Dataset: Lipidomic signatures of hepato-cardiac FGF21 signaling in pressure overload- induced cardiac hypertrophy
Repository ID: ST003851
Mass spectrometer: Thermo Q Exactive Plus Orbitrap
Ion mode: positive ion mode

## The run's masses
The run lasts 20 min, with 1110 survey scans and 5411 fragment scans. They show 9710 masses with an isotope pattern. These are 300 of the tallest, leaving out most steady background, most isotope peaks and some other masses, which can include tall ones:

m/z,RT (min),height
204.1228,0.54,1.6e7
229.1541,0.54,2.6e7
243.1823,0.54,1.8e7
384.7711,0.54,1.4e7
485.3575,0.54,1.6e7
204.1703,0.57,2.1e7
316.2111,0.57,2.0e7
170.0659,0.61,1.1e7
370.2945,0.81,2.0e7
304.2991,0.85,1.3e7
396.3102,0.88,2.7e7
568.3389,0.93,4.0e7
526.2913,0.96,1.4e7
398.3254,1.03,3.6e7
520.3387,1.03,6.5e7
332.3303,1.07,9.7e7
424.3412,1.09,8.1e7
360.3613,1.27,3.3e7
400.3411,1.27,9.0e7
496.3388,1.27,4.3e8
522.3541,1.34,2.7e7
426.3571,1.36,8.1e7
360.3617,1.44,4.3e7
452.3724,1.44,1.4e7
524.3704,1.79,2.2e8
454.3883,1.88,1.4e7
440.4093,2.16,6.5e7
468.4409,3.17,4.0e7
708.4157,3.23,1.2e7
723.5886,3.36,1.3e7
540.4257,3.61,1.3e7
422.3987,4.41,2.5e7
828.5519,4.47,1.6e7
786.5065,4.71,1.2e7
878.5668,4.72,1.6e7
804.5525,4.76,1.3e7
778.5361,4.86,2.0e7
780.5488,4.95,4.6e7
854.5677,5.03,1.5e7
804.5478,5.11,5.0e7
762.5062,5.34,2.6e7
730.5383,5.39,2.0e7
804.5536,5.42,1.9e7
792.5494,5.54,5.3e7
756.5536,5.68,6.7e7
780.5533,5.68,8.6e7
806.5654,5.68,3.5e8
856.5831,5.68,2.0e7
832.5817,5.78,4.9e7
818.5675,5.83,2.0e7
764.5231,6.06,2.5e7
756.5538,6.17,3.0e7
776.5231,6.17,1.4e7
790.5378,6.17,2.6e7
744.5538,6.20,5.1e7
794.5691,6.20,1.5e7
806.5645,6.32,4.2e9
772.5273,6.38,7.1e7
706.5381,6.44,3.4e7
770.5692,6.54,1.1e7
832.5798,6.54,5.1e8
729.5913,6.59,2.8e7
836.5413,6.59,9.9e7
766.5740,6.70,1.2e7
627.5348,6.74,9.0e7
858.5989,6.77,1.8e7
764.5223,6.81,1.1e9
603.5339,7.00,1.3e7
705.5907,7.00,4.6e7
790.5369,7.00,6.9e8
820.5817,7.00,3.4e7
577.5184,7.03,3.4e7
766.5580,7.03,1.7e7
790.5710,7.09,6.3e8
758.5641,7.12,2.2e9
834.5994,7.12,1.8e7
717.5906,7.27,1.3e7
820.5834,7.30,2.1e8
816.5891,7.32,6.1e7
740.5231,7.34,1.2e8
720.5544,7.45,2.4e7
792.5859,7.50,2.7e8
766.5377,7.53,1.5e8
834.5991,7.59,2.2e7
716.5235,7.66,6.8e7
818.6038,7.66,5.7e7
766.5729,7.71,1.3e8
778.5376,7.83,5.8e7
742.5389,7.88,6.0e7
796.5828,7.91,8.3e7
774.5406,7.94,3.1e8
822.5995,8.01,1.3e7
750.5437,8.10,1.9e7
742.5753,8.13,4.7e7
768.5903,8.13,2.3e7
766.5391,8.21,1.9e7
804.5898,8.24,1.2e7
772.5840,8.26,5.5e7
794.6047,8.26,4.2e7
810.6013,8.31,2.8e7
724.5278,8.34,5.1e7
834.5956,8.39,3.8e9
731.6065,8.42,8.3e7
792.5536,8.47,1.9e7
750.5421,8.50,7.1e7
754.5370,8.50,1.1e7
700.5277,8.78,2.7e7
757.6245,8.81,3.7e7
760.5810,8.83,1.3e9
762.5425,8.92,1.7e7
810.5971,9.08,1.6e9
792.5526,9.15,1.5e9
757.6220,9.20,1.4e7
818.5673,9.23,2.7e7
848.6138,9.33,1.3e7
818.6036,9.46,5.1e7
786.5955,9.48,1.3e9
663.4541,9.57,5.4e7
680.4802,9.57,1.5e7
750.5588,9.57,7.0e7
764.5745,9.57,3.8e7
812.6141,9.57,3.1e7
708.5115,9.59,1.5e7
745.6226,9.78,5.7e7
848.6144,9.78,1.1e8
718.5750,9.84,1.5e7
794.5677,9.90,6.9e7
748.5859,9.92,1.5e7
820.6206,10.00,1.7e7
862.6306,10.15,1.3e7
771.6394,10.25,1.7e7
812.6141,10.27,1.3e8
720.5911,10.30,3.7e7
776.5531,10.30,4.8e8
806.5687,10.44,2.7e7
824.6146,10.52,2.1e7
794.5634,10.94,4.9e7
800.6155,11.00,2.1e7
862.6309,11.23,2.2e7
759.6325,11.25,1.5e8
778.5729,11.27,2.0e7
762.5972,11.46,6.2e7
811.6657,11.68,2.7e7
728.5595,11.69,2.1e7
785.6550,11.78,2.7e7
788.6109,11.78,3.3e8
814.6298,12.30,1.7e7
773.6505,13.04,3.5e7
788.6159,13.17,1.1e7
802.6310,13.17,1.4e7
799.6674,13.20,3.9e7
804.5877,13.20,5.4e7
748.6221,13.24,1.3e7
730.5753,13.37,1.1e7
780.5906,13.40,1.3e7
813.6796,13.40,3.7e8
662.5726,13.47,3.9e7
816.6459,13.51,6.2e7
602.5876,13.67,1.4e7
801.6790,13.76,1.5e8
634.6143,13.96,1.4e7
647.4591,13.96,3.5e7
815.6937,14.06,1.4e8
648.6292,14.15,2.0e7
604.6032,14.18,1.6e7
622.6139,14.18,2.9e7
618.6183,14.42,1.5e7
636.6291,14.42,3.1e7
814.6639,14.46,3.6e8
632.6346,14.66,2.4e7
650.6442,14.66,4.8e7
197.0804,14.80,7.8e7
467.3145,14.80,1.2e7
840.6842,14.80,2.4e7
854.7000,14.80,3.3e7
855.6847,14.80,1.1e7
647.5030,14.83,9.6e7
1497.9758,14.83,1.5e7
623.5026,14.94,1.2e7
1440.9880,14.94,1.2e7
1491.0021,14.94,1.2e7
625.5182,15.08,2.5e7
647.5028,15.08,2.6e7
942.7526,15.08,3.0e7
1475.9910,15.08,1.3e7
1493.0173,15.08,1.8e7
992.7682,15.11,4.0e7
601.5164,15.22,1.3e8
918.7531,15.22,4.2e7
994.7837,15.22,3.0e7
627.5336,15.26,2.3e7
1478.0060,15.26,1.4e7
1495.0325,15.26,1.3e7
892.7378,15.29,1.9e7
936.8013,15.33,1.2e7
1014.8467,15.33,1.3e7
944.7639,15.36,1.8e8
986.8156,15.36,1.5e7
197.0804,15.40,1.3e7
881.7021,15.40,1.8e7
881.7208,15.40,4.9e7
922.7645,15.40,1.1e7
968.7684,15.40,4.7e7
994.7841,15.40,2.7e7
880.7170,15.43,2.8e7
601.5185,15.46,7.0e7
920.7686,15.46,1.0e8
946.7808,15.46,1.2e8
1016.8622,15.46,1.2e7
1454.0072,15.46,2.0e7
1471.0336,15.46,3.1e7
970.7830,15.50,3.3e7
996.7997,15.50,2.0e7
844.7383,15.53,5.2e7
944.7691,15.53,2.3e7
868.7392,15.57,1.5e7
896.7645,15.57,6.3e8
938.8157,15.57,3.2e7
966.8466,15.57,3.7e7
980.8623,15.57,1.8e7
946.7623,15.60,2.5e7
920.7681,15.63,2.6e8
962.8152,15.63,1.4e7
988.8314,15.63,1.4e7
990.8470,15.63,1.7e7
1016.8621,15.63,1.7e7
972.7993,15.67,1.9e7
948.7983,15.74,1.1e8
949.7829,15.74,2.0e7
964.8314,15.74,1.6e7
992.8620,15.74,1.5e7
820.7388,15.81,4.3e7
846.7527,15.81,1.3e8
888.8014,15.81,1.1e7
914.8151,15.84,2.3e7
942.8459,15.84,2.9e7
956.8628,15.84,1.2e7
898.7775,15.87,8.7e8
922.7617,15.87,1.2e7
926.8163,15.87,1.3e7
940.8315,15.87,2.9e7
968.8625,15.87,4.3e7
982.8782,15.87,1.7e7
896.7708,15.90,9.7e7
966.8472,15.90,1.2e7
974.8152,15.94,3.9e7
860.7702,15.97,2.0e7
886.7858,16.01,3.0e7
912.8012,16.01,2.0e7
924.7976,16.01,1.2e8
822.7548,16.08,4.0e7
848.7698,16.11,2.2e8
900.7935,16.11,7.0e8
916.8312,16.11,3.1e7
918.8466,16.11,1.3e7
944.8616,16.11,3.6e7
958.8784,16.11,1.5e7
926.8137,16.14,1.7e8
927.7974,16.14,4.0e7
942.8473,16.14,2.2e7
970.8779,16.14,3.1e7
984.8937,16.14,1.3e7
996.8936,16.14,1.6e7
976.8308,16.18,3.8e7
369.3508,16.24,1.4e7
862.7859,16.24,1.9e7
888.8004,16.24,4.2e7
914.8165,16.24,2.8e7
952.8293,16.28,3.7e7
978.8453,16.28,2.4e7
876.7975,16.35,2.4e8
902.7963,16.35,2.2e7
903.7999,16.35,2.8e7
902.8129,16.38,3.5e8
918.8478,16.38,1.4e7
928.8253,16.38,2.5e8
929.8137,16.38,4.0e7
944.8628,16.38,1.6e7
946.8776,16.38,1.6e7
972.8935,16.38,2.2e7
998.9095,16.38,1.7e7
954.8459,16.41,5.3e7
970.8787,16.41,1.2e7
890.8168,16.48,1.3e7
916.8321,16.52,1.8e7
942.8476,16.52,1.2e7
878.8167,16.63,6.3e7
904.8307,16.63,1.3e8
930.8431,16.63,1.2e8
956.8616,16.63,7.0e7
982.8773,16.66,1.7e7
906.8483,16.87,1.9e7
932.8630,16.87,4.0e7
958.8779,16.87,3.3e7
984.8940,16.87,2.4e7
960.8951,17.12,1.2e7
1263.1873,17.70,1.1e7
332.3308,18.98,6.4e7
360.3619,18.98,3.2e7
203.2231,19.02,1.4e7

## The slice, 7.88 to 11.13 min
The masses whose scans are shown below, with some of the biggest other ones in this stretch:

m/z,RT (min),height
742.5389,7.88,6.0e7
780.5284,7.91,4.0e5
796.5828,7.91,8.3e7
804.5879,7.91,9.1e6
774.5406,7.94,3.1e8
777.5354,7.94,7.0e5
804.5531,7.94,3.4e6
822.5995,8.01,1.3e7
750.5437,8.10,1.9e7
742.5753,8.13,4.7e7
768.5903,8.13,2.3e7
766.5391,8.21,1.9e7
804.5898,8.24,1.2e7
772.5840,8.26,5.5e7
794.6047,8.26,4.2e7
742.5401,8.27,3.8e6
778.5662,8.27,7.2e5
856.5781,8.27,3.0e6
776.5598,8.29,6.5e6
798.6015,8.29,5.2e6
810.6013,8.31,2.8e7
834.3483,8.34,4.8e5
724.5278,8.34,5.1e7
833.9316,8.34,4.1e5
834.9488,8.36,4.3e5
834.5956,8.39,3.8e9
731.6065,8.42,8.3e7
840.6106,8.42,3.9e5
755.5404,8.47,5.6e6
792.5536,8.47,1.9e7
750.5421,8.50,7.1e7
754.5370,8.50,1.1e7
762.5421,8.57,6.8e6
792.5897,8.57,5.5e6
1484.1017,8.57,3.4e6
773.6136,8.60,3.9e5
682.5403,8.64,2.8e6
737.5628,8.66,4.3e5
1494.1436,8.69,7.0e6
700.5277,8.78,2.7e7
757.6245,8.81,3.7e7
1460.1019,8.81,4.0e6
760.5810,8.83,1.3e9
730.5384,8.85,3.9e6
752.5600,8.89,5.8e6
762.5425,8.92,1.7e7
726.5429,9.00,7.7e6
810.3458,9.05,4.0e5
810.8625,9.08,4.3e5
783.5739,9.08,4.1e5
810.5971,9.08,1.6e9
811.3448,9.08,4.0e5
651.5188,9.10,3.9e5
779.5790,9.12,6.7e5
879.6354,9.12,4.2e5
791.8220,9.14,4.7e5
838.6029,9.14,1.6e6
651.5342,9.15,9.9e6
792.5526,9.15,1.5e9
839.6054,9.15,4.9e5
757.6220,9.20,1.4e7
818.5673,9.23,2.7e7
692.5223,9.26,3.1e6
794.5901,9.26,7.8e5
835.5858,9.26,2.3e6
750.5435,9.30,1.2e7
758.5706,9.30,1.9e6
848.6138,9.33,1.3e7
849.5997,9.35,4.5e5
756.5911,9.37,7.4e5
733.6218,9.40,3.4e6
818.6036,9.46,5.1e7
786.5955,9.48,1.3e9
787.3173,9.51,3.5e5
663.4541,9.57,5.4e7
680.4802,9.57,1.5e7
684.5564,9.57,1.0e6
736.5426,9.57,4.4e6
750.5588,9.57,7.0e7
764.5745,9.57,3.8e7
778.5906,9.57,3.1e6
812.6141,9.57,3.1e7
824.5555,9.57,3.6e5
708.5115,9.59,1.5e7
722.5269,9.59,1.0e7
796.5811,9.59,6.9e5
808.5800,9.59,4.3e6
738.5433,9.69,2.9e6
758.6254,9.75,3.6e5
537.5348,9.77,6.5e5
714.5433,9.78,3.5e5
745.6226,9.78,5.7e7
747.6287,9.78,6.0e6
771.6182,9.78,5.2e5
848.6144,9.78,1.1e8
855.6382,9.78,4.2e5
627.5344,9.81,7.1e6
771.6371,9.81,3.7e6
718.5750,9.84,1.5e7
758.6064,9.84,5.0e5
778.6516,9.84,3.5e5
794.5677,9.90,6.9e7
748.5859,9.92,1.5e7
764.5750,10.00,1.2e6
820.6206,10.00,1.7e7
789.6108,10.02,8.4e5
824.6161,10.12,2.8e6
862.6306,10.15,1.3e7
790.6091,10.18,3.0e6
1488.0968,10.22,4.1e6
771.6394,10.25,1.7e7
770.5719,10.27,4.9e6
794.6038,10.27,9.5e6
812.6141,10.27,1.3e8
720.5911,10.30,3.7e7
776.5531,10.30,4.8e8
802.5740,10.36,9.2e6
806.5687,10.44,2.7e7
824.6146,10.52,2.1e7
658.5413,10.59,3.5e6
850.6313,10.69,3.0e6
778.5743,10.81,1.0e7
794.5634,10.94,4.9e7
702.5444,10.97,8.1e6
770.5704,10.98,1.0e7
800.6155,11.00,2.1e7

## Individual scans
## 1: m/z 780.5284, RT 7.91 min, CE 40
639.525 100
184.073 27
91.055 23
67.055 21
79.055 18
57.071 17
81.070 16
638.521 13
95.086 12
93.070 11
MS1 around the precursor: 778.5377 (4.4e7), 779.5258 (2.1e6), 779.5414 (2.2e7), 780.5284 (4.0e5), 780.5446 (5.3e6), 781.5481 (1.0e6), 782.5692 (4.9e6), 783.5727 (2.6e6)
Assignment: Fragments with one fitting formula: 95.086 C7H11+, 93.070 C7H9+, 91.055 C7H7+, 81.070 C6H9+, 79.055 C6H7+, 67.055 C5H7+, 57.071 C4H9+. Commonly read as 91.055 (benzyl or tropylium), though other structures fit. The spectrum may be mixed.

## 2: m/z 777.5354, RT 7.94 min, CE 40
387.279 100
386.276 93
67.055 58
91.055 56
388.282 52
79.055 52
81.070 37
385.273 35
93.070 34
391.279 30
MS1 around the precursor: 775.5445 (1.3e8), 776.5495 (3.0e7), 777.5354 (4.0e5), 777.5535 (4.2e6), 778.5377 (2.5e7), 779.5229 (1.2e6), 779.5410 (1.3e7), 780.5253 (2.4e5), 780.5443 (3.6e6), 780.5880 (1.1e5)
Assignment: Fragments with one fitting formula: 93.070 C7H9+, 91.055 C7H7+, 81.070 C6H9+, 79.055 C6H7+, 67.055 C5H7+. Commonly read as 91.055 (benzyl or tropylium), though other structures fit. The spectrum may be mixed.

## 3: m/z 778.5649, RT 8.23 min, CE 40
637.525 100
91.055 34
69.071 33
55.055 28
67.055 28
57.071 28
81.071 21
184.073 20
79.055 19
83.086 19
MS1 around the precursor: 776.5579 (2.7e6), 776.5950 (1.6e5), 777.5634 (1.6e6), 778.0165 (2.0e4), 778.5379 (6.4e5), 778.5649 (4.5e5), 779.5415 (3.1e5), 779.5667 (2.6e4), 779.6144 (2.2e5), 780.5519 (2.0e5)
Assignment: Fragments with one fitting formula: 91.055 C7H7+, 83.086 C6H11+, 81.071 C6H9+, 79.055 C6H7+, 69.071 C5H9+, 67.055 C5H7+, 57.071 C4H9+, 55.055 C4H7+. Commonly read as 91.055 (benzyl or tropylium), though other structures fit. The spectrum may be mixed.

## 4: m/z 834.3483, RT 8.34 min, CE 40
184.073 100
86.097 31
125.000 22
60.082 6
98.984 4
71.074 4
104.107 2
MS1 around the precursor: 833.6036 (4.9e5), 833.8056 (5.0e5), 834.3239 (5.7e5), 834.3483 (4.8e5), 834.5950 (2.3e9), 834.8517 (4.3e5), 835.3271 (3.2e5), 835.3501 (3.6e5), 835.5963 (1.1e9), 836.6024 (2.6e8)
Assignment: Fragments with one fitting formula: 86.097 C5H12N+, 60.082 C3H10N+. The spectrum may be mixed.

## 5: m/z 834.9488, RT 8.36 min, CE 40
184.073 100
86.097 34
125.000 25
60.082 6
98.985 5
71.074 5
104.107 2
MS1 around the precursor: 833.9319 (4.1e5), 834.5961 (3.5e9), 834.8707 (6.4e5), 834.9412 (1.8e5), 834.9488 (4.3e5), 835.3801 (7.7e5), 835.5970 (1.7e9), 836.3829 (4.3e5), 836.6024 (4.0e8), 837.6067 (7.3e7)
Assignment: Fragments with one fitting formula: 86.097 C5H12N+, 60.082 C3H10N+. The spectrum may be mixed.

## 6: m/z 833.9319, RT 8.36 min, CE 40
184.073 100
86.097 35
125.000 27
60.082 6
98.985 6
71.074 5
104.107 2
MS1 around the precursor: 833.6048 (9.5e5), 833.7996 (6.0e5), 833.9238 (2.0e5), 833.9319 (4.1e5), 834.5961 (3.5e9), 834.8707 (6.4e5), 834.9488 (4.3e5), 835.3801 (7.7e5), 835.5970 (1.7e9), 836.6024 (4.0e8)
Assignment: Fragments with one fitting formula: 86.097 C5H12N+, 60.082 C3H10N+. The spectrum may be mixed.

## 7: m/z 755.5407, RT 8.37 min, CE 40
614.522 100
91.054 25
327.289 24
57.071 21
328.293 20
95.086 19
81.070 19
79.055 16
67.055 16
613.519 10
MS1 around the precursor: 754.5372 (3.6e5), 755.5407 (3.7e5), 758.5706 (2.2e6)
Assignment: Best ion formula, uncertain: C42H77NO8P+. What was isolated is the M+1 isotope of that ion.

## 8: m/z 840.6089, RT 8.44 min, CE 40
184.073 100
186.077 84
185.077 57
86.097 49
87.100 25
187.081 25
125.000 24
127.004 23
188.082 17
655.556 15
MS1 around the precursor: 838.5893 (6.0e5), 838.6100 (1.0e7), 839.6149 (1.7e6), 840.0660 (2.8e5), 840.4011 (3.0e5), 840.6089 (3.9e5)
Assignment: Best ion formula, uncertain: C47H87NO9P+. Another ion of the same compound would help confirm this.
Peak formulas, by exact mass: 186.077: C8H12NO4+; 125.000: C2H6O4P+; 86.097: C5H12N+

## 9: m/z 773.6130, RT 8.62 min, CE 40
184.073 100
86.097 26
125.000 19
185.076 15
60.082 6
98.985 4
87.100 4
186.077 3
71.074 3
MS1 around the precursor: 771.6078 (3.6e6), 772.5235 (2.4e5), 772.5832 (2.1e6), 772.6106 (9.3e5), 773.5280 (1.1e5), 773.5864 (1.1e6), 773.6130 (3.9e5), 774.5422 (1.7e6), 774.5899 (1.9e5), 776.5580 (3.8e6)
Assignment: Likely the lipid SM 38:2;O3 (C43H85N2O7P, [M+H]+). The spectrum may be mixed.
Peak formulas, by exact mass: 125.000: C2H6O4P+; 86.097: C5H12N+; 60.082: C3H10N+

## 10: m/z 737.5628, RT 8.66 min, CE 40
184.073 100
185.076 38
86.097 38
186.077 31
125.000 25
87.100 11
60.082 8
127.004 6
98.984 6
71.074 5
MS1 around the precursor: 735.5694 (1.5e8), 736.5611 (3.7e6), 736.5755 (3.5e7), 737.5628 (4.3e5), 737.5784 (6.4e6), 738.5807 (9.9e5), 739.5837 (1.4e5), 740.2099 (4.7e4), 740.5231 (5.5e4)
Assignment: Fragments with one fitting formula: 127.004 C5H3O4+, 86.097 C5H12N+, 60.082 C3H10N+. The spectrum may be mixed.

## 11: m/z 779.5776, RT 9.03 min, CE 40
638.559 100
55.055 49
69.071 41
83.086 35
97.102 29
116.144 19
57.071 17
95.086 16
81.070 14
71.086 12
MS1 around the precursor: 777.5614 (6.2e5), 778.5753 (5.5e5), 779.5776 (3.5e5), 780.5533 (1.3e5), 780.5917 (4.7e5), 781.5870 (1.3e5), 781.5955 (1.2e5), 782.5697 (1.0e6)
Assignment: Best ion formula, uncertain: C45H81NO7P+. What was isolated is the M+1 isotope of that ion.

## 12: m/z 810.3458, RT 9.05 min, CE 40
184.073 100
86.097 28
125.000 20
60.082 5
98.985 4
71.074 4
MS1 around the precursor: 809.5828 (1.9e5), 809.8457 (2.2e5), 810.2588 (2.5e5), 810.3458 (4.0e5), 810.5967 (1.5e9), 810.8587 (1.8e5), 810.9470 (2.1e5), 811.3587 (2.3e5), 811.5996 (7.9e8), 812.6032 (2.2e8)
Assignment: Fragments with one fitting formula: 86.097 C5H12N+, 60.082 C3H10N+. The spectrum may be mixed.

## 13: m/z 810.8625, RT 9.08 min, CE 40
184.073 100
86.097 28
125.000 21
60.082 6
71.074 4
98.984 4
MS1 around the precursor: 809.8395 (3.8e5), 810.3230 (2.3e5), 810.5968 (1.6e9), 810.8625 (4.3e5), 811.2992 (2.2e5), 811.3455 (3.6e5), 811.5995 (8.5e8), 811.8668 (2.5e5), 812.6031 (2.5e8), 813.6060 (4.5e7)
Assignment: Fragments with one fitting formula: 86.097 C5H12N+, 60.082 C3H10N+. The spectrum may be mixed.

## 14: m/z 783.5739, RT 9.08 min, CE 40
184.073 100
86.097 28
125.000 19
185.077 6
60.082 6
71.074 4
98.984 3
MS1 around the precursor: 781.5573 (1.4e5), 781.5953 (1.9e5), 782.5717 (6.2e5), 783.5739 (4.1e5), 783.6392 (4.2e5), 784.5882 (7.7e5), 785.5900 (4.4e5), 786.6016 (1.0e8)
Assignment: Fragments with one fitting formula: 86.097 C5H12N+, 60.082 C3H10N+. The spectrum may be mixed.

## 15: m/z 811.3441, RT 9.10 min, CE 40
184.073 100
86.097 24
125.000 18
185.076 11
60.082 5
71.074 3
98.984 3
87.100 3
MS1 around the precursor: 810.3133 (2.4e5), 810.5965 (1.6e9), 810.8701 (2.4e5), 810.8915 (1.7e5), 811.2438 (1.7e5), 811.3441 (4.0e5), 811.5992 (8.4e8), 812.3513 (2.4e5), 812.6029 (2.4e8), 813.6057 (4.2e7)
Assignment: Fragments with one fitting formula: 86.097 C5H12N+, 60.082 C3H10N+. The spectrum may be mixed.

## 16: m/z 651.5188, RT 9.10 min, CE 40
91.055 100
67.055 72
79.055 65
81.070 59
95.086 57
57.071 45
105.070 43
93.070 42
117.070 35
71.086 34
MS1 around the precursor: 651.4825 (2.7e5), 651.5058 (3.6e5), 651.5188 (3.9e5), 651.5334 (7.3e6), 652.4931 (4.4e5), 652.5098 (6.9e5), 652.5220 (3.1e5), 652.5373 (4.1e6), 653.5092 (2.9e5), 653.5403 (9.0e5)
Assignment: Formula candidates: C39H71O7+ 0.64. Top candidate: [M+H]+ of C39H70O7. Assuming C39H71O7+: fragments: 117.070 C9H9+, 105.070 C8H9+, 95.086 C7H11+, 93.070 C7H9+, 91.055 C7H7+, 81.070 C6H9+, 79.055 C6H7+, 71.086 C5H11+, 67.055 C5H7+, 57.071 C4H9+. The spectrum may be mixed.

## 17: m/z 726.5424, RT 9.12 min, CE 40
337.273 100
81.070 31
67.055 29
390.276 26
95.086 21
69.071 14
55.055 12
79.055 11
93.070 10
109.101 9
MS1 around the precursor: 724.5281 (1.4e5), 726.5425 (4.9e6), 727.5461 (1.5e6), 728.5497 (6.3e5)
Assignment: The ion is C41H77NO7P+. Likely class: Glycerophospholipids.
Peak formulas, by exact mass: 390.276: C20H41NO4P+; 337.273: C21H37O3+; 109.101: C8H13+; 95.086: C7H11+; 93.070: C7H9+; 81.070: C6H9+; 79.055: C6H7+; 69.071: C5H9+; 67.055: C5H7+; 55.055: C4H7+

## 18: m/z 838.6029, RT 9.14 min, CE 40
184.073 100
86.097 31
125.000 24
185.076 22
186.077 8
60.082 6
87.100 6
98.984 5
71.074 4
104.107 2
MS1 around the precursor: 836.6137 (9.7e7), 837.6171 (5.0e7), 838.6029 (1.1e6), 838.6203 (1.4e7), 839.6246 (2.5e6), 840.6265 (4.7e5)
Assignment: Fragments with one fitting formula: 86.097 C5H12N+, 60.082 C3H10N+. The spectrum may be mixed.

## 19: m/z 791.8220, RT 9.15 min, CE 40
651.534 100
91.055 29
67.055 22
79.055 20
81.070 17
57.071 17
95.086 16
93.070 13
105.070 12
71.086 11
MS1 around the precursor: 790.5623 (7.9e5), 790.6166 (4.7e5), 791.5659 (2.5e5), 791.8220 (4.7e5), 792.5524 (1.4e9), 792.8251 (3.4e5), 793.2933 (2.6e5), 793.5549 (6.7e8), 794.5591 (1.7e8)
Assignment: Fragments with one fitting formula: 105.070 C8H9+, 95.086 C7H11+, 93.070 C7H9+, 91.055 C7H7+, 81.070 C6H9+, 79.055 C6H7+, 71.086 C5H11+, 67.055 C5H7+, 57.071 C4H9+. Commonly read as 91.055 (benzyl or tropylium), though other structures fit.

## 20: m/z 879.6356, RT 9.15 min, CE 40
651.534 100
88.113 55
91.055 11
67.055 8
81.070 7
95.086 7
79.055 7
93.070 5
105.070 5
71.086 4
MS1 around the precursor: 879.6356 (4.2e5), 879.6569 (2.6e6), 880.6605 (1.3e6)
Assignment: Fragments with one fitting formula: 95.086 C7H11+, 93.070 C7H9+, 91.055 C7H7+, 88.113 C5H14N+, 81.070 C6H9+, 79.055 C6H7+, 67.055 C5H7+. The spectrum may be mixed.

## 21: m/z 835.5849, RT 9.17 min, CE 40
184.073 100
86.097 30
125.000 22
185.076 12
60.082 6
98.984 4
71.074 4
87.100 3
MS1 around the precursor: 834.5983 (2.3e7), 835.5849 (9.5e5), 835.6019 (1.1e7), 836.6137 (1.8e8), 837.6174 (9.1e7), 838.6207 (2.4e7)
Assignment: Fragments with one fitting formula: 86.097 C5H12N+, 60.082 C3H10N+. The spectrum may be mixed.

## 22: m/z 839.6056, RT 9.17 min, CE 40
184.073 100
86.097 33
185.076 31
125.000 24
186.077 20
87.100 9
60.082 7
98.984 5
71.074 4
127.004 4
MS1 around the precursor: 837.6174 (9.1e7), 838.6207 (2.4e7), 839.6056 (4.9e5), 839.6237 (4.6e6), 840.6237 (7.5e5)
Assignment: Fragments with one fitting formula: 86.097 C5H12N+, 60.082 C3H10N+. The spectrum may be mixed.

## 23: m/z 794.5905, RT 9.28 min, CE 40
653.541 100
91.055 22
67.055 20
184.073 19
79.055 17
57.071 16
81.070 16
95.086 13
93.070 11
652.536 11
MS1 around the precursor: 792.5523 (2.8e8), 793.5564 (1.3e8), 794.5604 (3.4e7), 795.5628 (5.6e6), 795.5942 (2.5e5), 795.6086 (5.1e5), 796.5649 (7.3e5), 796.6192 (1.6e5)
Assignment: Fragments with one fitting formula: 95.086 C7H11+, 93.070 C7H9+, 91.055 C7H7+, 81.070 C6H9+, 79.055 C6H7+, 67.055 C5H7+, 57.071 C4H9+. Commonly read as 91.055 (benzyl or tropylium), though other structures fit. The spectrum may be mixed.

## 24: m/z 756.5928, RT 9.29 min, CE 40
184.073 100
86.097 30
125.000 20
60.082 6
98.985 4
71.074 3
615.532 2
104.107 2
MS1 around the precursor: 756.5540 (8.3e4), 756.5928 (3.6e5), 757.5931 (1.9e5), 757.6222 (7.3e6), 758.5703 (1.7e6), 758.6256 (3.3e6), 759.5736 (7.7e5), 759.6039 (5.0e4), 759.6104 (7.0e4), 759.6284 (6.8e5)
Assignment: The ion is C43H83NO7P+. Likely class: Glycerophospholipids.
Peak formulas, by exact mass: 125.000: C2H6O4P+; 86.097: C5H12N+; 60.082: C3H10N+

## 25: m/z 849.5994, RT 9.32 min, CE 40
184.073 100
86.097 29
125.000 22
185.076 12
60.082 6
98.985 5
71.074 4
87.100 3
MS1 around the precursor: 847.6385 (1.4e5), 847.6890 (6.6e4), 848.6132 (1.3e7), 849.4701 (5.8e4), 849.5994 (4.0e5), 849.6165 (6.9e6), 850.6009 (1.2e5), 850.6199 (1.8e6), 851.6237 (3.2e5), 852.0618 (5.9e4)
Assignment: Fragments with one fitting formula: 86.097 C5H12N+, 60.082 C3H10N+. The spectrum may be mixed.

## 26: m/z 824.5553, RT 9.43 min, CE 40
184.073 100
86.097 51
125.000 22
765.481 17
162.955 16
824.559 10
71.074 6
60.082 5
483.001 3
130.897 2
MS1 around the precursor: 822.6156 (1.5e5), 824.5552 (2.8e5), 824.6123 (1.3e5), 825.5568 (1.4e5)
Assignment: The ion is C47H80NNaO7P+. Likely class: Glycerophospholipids. Another ion of the same compound would help confirm this.
Peak formulas, by exact mass: 824.559: C47H80NNaO7P+ precursor; 765.481: C44H71NaO7P+ (C3H9N lost); 86.097: C5H12N+; 60.082: C3H10N+

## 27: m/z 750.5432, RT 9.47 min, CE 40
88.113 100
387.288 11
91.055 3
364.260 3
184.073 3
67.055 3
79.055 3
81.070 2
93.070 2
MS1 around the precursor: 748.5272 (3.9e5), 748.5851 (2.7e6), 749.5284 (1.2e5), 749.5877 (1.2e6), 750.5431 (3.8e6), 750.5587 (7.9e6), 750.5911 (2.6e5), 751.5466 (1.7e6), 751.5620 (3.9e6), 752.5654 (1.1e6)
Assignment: The ion is C43H77NO7P+. Likely class: Glycerophospholipids.
Peak formulas, by exact mass: 387.288: C25H39O3+; 88.113: C5H14N+

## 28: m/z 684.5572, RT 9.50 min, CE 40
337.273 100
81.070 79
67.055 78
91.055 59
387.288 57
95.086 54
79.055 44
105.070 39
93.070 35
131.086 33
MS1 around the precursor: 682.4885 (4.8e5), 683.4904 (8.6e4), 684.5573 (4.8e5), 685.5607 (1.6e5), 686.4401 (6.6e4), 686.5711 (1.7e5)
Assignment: Likely formula C43H70O5 ([M+NH4]+, ion C43H74NO5+). Likely class: Glycerolipids.
Peak formulas, by exact mass: 387.288: C25H39O3+; 337.273: C21H37O3+; 131.086: C10H11+; 105.070: C8H9+; 95.086: C7H11+; 93.070: C7H9+; 91.055: C7H7+; 81.070: C6H9+; 79.055: C6H7+; 67.055: C5H7+

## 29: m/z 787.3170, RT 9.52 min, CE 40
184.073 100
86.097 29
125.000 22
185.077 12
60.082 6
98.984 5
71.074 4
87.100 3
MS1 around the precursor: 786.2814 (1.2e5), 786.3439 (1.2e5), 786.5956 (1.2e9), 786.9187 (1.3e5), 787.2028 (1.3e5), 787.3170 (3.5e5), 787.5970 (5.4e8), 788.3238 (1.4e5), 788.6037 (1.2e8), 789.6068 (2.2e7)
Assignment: Fragments with one fitting formula: 86.097 C5H12N+, 60.082 C3H10N+. The spectrum may be mixed.

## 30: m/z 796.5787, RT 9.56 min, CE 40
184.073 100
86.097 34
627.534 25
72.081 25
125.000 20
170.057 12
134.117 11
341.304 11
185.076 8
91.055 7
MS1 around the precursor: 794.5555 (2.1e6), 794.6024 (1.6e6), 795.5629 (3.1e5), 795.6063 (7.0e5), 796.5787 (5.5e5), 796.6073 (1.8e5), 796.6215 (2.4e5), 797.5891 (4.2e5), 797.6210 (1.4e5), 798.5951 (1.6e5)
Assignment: Best ion formula, uncertain: C45H83NO8P+.
Peak formulas, by exact mass: 627.534: C41H71O4+; 170.057: C4H13NO4P+; 134.117: C6H16NO2+; 125.000: C2H6O4P+; 91.055: C7H7+; 86.097: C5H12N+; 72.081: C4H10N+

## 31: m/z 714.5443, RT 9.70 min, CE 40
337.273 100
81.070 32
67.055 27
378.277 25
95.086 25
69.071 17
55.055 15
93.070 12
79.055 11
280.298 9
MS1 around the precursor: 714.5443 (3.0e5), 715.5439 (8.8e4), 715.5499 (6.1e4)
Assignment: The ion is C40H77NO7P+. Likely class: Glycerophospholipids.
Peak formulas, by exact mass: 378.277: C19H41NO4P+; 337.273: C21H37O3+; 95.086: C7H11+; 93.070: C7H9+; 81.070: C6H9+; 79.055: C6H7+; 69.071: C5H9+; 67.055: C5H7+; 55.055: C4H7+

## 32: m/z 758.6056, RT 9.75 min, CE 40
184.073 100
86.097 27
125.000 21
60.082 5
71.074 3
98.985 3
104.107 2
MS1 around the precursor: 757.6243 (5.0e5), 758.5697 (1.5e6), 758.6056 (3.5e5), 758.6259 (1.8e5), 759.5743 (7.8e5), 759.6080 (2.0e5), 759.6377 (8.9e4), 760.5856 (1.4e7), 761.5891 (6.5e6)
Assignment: Likely formula C43H84NO7P ([M+H]+, ion C43H85NO7P+).
Peak formulas, by exact mass: 125.000: C2H6O4P+; 86.097: C5H12N+; 60.082: C3H10N+

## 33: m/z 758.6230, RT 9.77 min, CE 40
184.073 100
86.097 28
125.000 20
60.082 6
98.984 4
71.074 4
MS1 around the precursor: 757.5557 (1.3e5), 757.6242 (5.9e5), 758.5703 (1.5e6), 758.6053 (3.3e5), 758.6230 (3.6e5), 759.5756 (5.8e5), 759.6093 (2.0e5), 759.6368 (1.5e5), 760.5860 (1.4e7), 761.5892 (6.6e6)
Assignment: Likely the lipid SM 38:2;O2 (C43H85N2O6P, [M+H]+). What was isolated is the M+1 isotope of that ion. The spectrum may be mixed.

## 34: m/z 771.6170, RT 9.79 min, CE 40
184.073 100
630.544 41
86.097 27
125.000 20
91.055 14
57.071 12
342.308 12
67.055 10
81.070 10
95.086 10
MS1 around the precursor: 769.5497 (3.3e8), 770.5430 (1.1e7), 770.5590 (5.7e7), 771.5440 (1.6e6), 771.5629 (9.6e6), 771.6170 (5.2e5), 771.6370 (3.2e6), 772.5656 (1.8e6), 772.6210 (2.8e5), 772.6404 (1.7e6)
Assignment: Fragments with one fitting formula: 95.086 C7H11+, 91.055 C7H7+, 86.097 C5H12N+, 81.070 C6H9+, 67.055 C5H7+, 57.071 C4H9+. The spectrum may be mixed.

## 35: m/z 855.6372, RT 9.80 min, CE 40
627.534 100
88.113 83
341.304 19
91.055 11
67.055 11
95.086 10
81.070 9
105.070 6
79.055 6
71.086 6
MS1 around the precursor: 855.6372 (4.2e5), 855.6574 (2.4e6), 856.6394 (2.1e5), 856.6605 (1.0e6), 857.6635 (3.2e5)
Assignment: Fragments with one fitting formula: 105.070 C8H9+, 95.086 C7H11+, 91.055 C7H7+, 88.113 C5H14N+, 81.070 C6H9+, 79.055 C6H7+, 71.086 C5H11+, 67.055 C5H7+. The spectrum may be mixed.

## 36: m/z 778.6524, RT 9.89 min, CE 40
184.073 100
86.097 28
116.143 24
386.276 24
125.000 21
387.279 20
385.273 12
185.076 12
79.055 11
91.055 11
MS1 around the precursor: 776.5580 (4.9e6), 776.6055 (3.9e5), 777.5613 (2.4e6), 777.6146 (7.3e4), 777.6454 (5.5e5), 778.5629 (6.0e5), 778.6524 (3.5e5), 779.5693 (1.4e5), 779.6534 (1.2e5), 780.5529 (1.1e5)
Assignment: Fragments with one fitting formula: 116.143 C7H18N+, 91.055 C7H7+, 86.097 C5H12N+, 79.055 C6H7+. The spectrum may be mixed.

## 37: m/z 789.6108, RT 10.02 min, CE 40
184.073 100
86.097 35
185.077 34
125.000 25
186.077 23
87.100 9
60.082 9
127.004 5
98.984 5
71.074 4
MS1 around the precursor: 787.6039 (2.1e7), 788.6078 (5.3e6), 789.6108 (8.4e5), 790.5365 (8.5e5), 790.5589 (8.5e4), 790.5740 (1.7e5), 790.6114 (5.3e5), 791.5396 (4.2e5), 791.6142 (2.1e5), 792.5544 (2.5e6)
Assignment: The ion is C43H86N2O8P+. Another ion of the same compound would help confirm this.
Peak formulas, by exact mass: 125.000: C2H6O4P+; 98.984: H4O4P+; 86.097: C5H12N+; 60.082: C3H10N+

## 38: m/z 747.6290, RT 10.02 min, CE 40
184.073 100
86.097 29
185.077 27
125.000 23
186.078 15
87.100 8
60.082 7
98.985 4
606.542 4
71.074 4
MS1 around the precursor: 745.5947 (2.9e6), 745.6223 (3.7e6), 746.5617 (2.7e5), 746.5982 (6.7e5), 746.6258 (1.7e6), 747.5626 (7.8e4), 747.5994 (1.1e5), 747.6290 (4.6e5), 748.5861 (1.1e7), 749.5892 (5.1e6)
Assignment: Fragments with one fitting formula: 86.097 C5H12N+, 60.082 C3H10N+.

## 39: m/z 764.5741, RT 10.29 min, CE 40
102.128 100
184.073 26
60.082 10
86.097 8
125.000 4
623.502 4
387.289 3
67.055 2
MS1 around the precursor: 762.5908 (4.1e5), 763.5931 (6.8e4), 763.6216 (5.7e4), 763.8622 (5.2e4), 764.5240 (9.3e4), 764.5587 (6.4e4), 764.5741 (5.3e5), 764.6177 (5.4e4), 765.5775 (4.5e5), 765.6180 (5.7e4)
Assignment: Fragments with one fitting formula: 102.128 C6H16N+, 86.097 C5H12N+, 60.082 C3H10N+.

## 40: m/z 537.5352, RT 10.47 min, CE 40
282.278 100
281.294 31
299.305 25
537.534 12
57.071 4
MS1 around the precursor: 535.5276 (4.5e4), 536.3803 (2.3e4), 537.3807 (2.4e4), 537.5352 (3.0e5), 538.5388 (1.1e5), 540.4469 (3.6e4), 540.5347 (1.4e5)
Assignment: Tentatively N-[2-(hexadecanoylamino)ethyl]hexadecanamide, CCCCCCCCCCCCCCCC(=O)NCCNC(=O)CCCCCCCCCCCCCCC or a related isomer (C34H68N2O2, [M+H]+). Likely class: Fatty Acyls.
Chance of each structure for C34H68N2O2 [M+H]+: N-[2-(hexadecanoylamino)ethyl]hexadecanamide, CCCCCCCCCCCCCCCC(=O)NCCNC(=O)CCCCCCCCCCCCCCC: 0.47; 2-hexyl-N-[2-(2-hexyldecanoylamino)ethyl]decanamide, CCCCCCCCC(CCCCCC)C(=O)NCCNC(=O)C(CCCCCC)CCCCCCCC: 0.04; something else: 0.49
Peak formulas, by exact mass: 537.534: C34H69N2O2+ precursor; 299.305: C18H39N2O+; 282.278: C18H36NO+; 281.294: C18H37N2+; 57.071: C4H9+

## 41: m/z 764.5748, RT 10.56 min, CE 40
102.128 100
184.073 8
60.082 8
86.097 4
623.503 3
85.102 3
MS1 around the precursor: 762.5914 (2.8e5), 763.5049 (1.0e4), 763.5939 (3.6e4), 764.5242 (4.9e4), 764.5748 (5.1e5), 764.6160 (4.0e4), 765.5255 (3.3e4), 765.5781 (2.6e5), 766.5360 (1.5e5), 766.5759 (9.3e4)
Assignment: Fragments with one fitting formula: 102.128 C6H16N+, 60.082 C3H10N+.

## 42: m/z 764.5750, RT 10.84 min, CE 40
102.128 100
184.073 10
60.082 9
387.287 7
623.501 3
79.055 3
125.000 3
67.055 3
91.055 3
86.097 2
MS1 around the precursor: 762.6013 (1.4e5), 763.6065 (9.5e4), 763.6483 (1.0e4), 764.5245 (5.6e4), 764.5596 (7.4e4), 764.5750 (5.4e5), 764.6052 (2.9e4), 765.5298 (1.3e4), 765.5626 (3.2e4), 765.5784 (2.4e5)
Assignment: Fragments with one fitting formula: 102.128 C6H16N+, 60.082 C3H10N+.

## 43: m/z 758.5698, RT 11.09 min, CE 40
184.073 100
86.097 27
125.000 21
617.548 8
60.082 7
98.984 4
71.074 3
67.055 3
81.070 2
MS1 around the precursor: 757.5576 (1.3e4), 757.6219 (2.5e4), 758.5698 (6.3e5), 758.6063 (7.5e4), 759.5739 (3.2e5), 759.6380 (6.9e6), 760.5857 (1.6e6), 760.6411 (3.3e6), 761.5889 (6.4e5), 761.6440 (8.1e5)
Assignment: The ion is C42H81NO8P+. Likely class: Glycerophospholipids.
Peak formulas, by exact mass: 617.548: C40H73O4+; 125.000: C2H6O4P+; 98.984: H4O4P+; 86.097: C5H12N+; 60.082: C3H10N+

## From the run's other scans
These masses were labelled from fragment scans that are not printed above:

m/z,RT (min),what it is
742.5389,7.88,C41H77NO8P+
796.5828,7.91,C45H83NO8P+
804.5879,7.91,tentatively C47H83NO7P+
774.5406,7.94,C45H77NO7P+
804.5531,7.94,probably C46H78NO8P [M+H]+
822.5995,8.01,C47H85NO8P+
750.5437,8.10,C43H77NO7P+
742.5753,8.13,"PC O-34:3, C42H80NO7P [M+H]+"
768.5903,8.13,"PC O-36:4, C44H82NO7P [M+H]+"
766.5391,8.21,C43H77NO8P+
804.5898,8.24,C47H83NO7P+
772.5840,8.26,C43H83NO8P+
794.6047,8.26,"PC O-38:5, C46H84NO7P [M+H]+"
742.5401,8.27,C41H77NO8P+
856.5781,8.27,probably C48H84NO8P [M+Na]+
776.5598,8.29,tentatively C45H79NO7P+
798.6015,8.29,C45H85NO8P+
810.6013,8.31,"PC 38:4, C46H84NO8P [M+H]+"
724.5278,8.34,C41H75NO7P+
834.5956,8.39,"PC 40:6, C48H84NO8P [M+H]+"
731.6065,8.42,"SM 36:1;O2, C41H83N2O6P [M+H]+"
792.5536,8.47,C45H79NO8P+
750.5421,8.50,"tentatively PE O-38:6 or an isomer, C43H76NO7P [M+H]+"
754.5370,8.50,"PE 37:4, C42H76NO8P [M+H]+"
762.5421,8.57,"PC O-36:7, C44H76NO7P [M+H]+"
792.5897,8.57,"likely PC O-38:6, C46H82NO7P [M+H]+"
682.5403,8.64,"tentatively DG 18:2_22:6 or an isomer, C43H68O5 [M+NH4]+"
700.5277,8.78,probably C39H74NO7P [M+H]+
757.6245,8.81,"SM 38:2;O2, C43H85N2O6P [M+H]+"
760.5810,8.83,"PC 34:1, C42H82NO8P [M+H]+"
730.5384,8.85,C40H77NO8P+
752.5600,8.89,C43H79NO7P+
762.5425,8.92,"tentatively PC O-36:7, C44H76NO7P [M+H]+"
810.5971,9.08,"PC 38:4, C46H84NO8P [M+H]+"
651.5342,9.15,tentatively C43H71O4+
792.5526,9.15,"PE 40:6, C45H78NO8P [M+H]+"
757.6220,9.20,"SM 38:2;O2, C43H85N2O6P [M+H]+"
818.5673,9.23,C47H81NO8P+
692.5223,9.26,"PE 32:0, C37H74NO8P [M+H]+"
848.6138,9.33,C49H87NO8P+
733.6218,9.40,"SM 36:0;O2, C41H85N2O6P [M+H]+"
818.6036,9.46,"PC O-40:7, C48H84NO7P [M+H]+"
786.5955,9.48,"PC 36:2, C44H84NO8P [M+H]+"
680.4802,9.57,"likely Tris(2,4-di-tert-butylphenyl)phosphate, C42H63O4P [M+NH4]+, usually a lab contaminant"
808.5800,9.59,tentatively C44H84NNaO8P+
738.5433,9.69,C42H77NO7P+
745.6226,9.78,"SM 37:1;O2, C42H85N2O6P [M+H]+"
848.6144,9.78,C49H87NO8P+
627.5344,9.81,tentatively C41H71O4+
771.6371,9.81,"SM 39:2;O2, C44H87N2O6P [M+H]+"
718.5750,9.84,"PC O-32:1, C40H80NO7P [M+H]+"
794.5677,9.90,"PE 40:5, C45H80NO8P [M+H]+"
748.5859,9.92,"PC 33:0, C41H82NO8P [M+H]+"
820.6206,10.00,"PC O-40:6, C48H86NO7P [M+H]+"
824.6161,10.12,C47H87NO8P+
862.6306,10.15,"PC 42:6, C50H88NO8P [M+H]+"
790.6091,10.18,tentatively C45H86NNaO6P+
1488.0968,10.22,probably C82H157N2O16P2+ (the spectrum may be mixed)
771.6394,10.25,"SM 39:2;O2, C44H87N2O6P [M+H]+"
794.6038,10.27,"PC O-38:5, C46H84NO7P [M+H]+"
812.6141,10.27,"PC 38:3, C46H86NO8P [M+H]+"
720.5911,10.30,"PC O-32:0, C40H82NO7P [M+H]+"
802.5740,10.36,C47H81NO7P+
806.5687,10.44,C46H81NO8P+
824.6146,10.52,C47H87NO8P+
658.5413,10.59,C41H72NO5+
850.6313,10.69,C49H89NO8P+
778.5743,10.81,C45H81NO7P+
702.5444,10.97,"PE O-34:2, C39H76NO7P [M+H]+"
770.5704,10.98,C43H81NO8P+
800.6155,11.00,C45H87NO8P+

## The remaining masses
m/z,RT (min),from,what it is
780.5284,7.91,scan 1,unassigned
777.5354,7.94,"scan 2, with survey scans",probably an isotope peak of 774.5406
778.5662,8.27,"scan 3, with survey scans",probably an isotope peak of 776.5598
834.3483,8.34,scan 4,unassigned
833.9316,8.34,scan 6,unassigned
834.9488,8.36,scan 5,unassigned
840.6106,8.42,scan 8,tentatively C47H87NO9P+
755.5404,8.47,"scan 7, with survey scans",probably an isotope peak of 754.5370
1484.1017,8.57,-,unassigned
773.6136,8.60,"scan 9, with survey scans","probably an isotope peak of 770.6035, and not the ion that its scan alone suggests"
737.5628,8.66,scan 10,unassigned
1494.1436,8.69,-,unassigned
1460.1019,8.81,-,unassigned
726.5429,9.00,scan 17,C41H77NO7P+
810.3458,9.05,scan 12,unassigned
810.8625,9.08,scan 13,unassigned
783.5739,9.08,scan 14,unassigned
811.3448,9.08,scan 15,unassigned
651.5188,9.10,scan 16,unassigned
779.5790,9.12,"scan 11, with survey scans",probably an isotope peak of 778.5760
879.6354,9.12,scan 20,unassigned
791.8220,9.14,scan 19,unassigned
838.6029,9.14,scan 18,unassigned
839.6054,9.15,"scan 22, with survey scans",probably an isotope peak of 836.6128
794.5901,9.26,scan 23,unassigned
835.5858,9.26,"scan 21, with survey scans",probably an isotope peak of 834.5817
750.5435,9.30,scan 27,C43H77NO7P+
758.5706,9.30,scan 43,C42H81NO8P+
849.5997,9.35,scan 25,unassigned
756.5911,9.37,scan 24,C43H83NO7P+
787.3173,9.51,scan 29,unassigned
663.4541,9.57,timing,"probably [M+H]+ of the molecule that gives 680.4802 (likely Tris(2,4-di-tert-butylphenyl)phosphate), usually a lab contaminant"
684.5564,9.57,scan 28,probably C43H70O5 [M+NH4]+
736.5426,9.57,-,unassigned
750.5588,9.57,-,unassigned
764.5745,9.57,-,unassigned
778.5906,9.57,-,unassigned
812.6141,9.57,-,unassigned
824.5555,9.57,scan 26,probably C47H80NNaO7P+
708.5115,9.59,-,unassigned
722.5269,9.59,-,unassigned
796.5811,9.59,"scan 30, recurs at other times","tentatively C45H83NO8P+ (perhaps background, or a peak's tail)"
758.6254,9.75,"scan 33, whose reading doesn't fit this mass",unassigned
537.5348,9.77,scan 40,"tentatively N-[2-(hexadecanoylamino)ethyl]hexadecanamide or an isomer, C34H68N2O2 [M+H]+, usually a lab contaminant"
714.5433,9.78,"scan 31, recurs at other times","C40H77NO7P+ (perhaps background, or a peak's tail)"
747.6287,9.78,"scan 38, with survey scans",probably an isotope peak of 745.6226
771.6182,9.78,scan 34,unassigned
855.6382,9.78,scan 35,unassigned
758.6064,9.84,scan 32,probably C43H84NO7P [M+H]+
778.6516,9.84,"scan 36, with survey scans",probably an isotope peak of 777.6453
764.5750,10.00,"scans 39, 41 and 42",unassigned
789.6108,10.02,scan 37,probably C43H86N2O8P+
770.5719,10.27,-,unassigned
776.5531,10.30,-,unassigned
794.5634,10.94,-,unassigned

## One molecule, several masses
- At 9.57 min, 2 masses probably come from one molecule, likely Tris(2,4-di-tert-butylphenyl)phosphate (C42H63O4P), usually a lab contaminant: 680.4802 [M+NH4]+ and 663.4541 [M+H]+.